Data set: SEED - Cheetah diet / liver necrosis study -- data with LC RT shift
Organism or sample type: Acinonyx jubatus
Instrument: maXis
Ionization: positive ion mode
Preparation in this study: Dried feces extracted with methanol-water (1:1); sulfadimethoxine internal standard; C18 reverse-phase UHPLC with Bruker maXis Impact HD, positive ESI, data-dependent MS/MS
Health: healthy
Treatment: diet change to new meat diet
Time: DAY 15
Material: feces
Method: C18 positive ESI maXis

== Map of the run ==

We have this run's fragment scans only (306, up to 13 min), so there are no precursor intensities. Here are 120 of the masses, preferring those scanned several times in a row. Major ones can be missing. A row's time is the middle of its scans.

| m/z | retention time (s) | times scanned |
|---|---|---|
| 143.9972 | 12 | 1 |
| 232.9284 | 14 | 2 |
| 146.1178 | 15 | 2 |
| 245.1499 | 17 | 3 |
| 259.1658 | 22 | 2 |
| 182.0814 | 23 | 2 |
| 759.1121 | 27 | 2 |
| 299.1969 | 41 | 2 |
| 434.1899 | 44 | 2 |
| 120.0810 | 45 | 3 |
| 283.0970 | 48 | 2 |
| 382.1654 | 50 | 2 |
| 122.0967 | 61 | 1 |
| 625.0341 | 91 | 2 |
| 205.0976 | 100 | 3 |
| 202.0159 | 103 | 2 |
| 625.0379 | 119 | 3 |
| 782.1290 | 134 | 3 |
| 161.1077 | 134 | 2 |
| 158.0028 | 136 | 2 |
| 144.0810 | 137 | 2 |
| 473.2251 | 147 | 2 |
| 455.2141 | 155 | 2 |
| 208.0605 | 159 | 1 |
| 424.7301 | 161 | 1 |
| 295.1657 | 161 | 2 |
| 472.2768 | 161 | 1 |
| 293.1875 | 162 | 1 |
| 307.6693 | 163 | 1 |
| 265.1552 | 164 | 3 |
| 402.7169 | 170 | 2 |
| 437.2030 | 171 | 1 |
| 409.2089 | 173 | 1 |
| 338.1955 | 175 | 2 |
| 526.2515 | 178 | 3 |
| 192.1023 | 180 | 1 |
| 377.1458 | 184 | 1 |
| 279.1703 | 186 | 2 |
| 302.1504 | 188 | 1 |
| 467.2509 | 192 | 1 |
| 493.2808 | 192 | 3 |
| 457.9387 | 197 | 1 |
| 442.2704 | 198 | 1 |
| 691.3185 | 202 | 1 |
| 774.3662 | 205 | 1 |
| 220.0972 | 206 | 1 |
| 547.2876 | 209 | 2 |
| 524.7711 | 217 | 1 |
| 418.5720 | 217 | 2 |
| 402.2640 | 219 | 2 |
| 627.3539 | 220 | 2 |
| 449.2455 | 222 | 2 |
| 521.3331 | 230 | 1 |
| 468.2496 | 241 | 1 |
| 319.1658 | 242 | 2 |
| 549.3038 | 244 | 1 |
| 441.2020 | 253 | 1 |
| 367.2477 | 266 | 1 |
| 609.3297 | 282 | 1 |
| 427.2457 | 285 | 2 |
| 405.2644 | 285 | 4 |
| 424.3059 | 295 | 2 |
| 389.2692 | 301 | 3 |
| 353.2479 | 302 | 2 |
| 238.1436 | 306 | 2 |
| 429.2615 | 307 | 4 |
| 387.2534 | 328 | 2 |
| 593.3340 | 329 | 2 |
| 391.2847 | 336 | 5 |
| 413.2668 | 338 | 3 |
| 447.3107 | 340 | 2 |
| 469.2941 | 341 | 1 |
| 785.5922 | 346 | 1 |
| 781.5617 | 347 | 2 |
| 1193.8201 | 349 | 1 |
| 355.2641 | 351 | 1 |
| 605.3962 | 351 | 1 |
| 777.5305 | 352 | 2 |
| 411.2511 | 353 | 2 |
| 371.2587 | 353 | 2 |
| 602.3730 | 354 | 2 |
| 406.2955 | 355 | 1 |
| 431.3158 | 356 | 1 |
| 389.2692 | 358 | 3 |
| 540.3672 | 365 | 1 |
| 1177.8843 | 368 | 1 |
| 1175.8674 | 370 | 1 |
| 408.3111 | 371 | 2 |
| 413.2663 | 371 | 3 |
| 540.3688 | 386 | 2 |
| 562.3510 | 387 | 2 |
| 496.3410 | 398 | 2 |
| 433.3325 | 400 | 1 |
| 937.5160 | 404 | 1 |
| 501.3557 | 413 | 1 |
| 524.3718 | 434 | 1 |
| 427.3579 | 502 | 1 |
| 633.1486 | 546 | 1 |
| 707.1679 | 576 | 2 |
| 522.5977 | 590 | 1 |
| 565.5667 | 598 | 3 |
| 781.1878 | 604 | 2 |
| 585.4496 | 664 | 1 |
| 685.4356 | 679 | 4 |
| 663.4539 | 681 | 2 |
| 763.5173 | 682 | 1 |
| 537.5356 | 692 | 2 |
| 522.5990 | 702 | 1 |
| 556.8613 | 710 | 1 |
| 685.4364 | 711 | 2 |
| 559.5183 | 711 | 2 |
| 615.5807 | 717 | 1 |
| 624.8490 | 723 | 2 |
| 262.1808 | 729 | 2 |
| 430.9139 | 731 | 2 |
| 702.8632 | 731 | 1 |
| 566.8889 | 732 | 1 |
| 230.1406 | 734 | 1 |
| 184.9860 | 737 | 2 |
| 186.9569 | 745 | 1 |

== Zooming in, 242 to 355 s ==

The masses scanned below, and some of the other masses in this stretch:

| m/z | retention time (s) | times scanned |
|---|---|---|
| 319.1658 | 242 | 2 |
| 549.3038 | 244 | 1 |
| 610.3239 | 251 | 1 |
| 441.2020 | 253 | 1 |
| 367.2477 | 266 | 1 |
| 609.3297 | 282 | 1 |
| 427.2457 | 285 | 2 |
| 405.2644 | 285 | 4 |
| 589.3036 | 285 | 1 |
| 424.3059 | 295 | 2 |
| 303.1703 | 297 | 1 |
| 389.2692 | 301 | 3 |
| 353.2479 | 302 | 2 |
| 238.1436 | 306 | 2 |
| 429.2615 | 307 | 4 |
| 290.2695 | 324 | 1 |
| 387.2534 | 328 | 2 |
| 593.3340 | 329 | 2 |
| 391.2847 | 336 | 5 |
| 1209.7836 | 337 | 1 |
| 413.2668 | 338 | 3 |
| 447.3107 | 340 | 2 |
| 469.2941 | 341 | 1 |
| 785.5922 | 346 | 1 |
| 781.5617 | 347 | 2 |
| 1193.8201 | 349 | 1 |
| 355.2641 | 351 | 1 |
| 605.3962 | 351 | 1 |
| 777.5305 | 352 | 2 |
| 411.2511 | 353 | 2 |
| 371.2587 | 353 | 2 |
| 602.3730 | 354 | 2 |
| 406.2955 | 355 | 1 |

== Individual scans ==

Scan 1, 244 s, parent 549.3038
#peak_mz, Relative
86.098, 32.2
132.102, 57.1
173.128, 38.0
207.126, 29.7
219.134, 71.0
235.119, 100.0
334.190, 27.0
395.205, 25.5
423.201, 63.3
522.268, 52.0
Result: Fragments with one fitting formula: 132.102 C6H14NO2+.

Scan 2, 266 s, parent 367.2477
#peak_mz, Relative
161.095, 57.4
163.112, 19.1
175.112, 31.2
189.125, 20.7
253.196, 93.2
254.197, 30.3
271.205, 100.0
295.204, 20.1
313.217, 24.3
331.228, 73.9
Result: Ion formula C21H35O5+; adduct and structure open. Likely class: Steroids and steroid derivatives.
Peak assignments:
  163.112 C11H15O+
  175.112 C12H15O+
  253.196 C19H25+
  313.217 C21H29O2+ (3 H2O lost)
  331.228 C21H31O3+ (2 H2O lost)

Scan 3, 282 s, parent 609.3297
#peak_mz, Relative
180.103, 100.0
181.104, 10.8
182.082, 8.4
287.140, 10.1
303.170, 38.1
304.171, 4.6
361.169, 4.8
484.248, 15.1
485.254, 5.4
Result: C33H45N4O7+; most likely C33H44N4O7 as [M+H]+. No structure assigned. Likely class: Tetrapyrroles and derivatives.
Peak assignments:
  180.103 C10H14NO2+
  182.082 C9H12NO3+
  287.140 C16H19N2O3+
  303.170 C17H23N2O3+
  485.254 C28H37O7+

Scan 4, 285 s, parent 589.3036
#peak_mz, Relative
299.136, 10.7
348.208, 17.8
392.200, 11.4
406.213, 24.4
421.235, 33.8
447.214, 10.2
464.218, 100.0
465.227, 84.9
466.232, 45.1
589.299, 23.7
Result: C33H41N4O6+; most likely C33H40N4O6 as [M+H]+. No structure assigned. Likely class: Tetrapyrroles and derivatives.
Ranked candidates for C33H40N4O6 [M+H]+:
  CC=C1C(=CC2=NC(=Cc3[nH]c(CC4NC(=O)C(CC)=C4C)c(C)c3CCC(=O)O)C(CCC(=O)O)=C2C)NC(=O)C1C (in silico): 13%
  not listed: 87%
Peak assignments:
  299.136 C12H19N4O5+
  348.208 C22H26N3O+
  406.213 C24H28N3O3+
  421.235 C22H33N2O6+
  464.218 C26H30N3O5+
  589.299 precursor

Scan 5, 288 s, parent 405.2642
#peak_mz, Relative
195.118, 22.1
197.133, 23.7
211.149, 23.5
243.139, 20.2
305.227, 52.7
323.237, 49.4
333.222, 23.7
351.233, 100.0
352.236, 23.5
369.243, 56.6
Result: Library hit: 3a-7,12-diketo-cholanic-acid; C24H36O5; [M+H]+; C12CCC(C(C)CCC(=O)O)C1(C)C(=O)CC1C2C(=O)CC2CC(O)CCC21C. Class: Lipids and lipid-like molecules / Steroids and steroid derivatives.
Peak assignments:
  195.118 C15H15+
  197.133 C15H17+
  211.149 C16H19+
  243.139 C16H19O2+
  305.227 C23H29+
  323.237 C23H31O+
  333.222 C24H29O+
  351.233 C24H31O2+ (3 H2O lost)
  369.243 C24H33O3+ (2 H2O lost)

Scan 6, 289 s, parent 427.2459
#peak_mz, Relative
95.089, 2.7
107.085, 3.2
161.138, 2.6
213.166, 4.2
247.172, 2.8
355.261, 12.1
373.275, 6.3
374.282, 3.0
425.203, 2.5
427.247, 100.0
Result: Comes out with scan 5, and the two masses fit one molecule, C24H36O5, as [M+H]+ there and [M+Na]+ here. That would make the ion C24H36NaO5+.

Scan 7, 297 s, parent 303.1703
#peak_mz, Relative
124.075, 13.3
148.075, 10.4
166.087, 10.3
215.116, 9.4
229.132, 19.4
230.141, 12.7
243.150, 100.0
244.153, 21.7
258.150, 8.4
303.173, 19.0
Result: C17H23N2O3+; most likely C17H22N2O3 as [M+H]+. No structure assigned. This scan alone may not settle the call.
Peak assignments:
  166.087 C9H12NO2+
  230.141 C14H18N2O+•
  243.150 C15H19N2O+ (C2H4O2 lost)
  258.150 C16H20NO2+ (CH3NO lost)
  303.173 precursor

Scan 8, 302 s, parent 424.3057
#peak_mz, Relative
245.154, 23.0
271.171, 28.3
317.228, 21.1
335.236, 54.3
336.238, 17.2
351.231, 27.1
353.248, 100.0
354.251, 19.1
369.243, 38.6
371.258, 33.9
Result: Tentatively 7-Ketodeoxycholic acid, CC(CCC(=O)O)C1CCC2C3C(=O)CC4CC(O)CCC4(C)C3CC(O)C12C (C24H38O5, [M+NH4]+).

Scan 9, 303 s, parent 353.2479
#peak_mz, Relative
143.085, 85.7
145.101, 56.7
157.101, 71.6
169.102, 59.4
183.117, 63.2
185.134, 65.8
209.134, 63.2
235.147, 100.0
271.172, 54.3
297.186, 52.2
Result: Ion formula C24H33O2+; adduct and structure open.
Peak assignments:
  143.085 C11H11+
  145.101 C11H13+
  157.101 C12H13+
  169.102 C13H13+
  183.117 C14H15+
  185.134 C14H17+
  209.134 C16H17+
  297.186 C20H25O2+ (C4H8 lost)

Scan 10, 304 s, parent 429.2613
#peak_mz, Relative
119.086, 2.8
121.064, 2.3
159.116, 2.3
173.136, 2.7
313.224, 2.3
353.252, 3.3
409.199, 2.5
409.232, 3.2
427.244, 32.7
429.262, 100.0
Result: Ion formula C24H38NaO5+; adduct and structure open. This scan alone may not settle the call.

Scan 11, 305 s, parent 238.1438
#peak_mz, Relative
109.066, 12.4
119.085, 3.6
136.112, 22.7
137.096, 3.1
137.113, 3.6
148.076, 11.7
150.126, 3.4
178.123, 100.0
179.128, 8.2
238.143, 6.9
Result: C13H20NO3+; most likely C13H19NO3 as [M+H]+. No structure assigned.
Peak assignments:
  136.112 C9H14N+
  148.076 C9H10NO+ (C4H10O2 lost)
  178.123 C11H16NO+ (C2H4O2 lost)
  238.143 precursor

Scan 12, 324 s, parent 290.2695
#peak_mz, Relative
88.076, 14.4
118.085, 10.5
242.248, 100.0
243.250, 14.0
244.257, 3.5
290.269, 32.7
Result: C16H36NO3+; most likely C16H35NO3 as [M+H]+. No structure assigned. Likely class: Organonitrogen compounds.
Ranked candidates for C16H35NO3 [M+H]+:
  N,N-bis(2-hydroxyethyl)dodecan-1-amine oxide, CCCCCCCCCCCC[N+]([O-])(CCO)CCO: 46%
  not listed: 54%
Peak assignments:
  88.076 C4H10NO+
  242.248 C15H32NO+ (CH4O2 lost)
  290.269 precursor

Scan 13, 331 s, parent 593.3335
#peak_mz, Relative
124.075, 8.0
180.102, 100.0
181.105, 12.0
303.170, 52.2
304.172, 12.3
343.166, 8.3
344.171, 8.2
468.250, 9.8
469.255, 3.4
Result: Tentatively Urobilinogen, CCC1=C(C)C(Cc2[nH]c(Cc3[nH]c(CC4NC(=O)C(C)=C4CC)c(C)c3CCC(=O)O)c(CCC(=O)O)c2C)NC1=O (C33H44N4O6, [M+H]+). Likely class: Tetrapyrroles and derivatives.
Ranked candidates for C33H44N4O6 [M+H]+:
  Urobilinogen, CCC1=C(C)C(Cc2[nH]c(Cc3[nH]c(CC4NC(=O)C(C)=C4CC)c(C)c3CCC(=O)O)c(CCC(=O)O)c2C)NC1=O: 65%
  CCC1=C(C)C(Cc2[nH]c(Cc3[nH]c(CC4NC(=O)C(CC)=C4C)c(C)c3CCC(=O)O)c(CCC(=O)O)c2C)NC1=O: 6%
  not listed: 29%
Peak assignments:
  124.075 C7H10NO+
  180.102 C10H14NO2+
  303.170 C17H23N2O3+
  343.166 C19H23N2O4+
  468.250 C26H34N3O5+

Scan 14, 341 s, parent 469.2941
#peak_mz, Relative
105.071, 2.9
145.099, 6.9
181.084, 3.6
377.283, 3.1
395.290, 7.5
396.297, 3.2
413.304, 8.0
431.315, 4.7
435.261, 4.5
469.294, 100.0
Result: Ion formula probably C27H42NaO5+. This scan alone may not settle the call.

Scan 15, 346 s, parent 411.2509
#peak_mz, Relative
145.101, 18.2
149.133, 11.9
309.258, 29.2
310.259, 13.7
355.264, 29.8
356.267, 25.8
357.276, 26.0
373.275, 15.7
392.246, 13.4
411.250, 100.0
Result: Ion formula probably C24H36NaO4+.

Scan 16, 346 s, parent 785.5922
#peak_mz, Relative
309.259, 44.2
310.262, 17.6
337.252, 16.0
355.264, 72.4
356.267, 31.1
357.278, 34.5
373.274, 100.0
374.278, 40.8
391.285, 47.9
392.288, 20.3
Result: Ion formula probably C48H81O8+.
Peak assignments:
  309.259 C23H33+
  337.252 C24H33O+
  355.264 C24H35O2+
  357.278 C24H37O2+
  373.274 C24H37O3+
  391.285 C24H39O4+

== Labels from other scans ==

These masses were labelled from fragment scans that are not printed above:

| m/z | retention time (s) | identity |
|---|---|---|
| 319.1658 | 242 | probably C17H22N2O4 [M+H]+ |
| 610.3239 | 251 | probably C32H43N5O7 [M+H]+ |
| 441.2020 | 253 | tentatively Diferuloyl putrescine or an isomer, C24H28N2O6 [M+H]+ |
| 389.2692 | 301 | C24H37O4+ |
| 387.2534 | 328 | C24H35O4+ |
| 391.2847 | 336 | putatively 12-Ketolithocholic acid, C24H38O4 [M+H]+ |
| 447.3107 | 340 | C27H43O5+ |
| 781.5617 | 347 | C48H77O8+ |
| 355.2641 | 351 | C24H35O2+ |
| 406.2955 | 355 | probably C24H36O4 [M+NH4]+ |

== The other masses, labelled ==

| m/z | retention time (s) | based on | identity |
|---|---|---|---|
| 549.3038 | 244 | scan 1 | unassigned |
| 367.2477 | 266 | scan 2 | C21H35O5+ |
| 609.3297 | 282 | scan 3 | probably C33H44N4O7 [M+H]+ |
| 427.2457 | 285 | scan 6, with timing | probably [M+Na]+ of the molecule that gives 405.2644 (putatively 3a-7,12-diketo-cholanic-acid) |
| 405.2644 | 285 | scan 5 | putatively 3a-7,12-diketo-cholanic-acid, C24H36O5 [M+H]+ |
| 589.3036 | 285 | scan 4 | probably C33H40N4O6 [M+H]+ |
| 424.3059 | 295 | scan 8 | tentatively 7-Ketodeoxycholic acid, C24H38O5 [M+NH4]+ |
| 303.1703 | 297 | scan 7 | probably C17H22N2O3 [M+H]+ |
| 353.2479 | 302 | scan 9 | C24H33O2+ |
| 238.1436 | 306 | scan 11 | probably C13H19NO3 [M+H]+ |
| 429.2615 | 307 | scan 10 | probably C24H38NaO5+ |
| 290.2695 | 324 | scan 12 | probably C16H35NO3 [M+H]+ |
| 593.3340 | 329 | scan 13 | tentatively Urobilinogen, C33H44N4O6 [M+H]+ |
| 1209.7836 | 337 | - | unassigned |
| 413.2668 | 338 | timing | probably [M+Na]+ of the molecule that gives 391.2847 (putatively 12-Ketolithocholic acid) |
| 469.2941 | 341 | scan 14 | tentatively C27H42NaO5+ |
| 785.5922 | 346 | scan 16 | tentatively C48H81O8+ |
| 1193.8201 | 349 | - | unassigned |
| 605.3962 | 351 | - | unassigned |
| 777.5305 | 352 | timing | probably [2M+H]+ of the molecule that gives 406.2955 (C24H36O4) |
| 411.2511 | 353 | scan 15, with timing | probably [M+Na]+ of the molecule that gives 406.2955 (C24H36O4) |
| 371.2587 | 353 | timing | probably [M+H-H2O]+ of the molecule that gives 406.2955 (C24H36O4) |
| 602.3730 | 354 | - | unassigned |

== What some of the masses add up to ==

- At 285 s, 2 masses probably come from one molecule, putatively 3a-7,12-diketo-cholanic-acid (C24H36O5): 405.2644 [M+H]+ and 427.2457 [M+Na]+.
- At 336 s, 2 masses probably come from one molecule, putatively 12-Ketolithocholic acid (C24H38O4): 391.2847 [M+H]+ and 413.2668 [M+Na]+.
- At 355 s, 4 masses probably come from one molecule, C24H36O4: 406.2955 [M+NH4]+, 411.2511 [M+Na]+, 371.2587 [M+H-H2O]+ and 777.5305 [2M+H]+.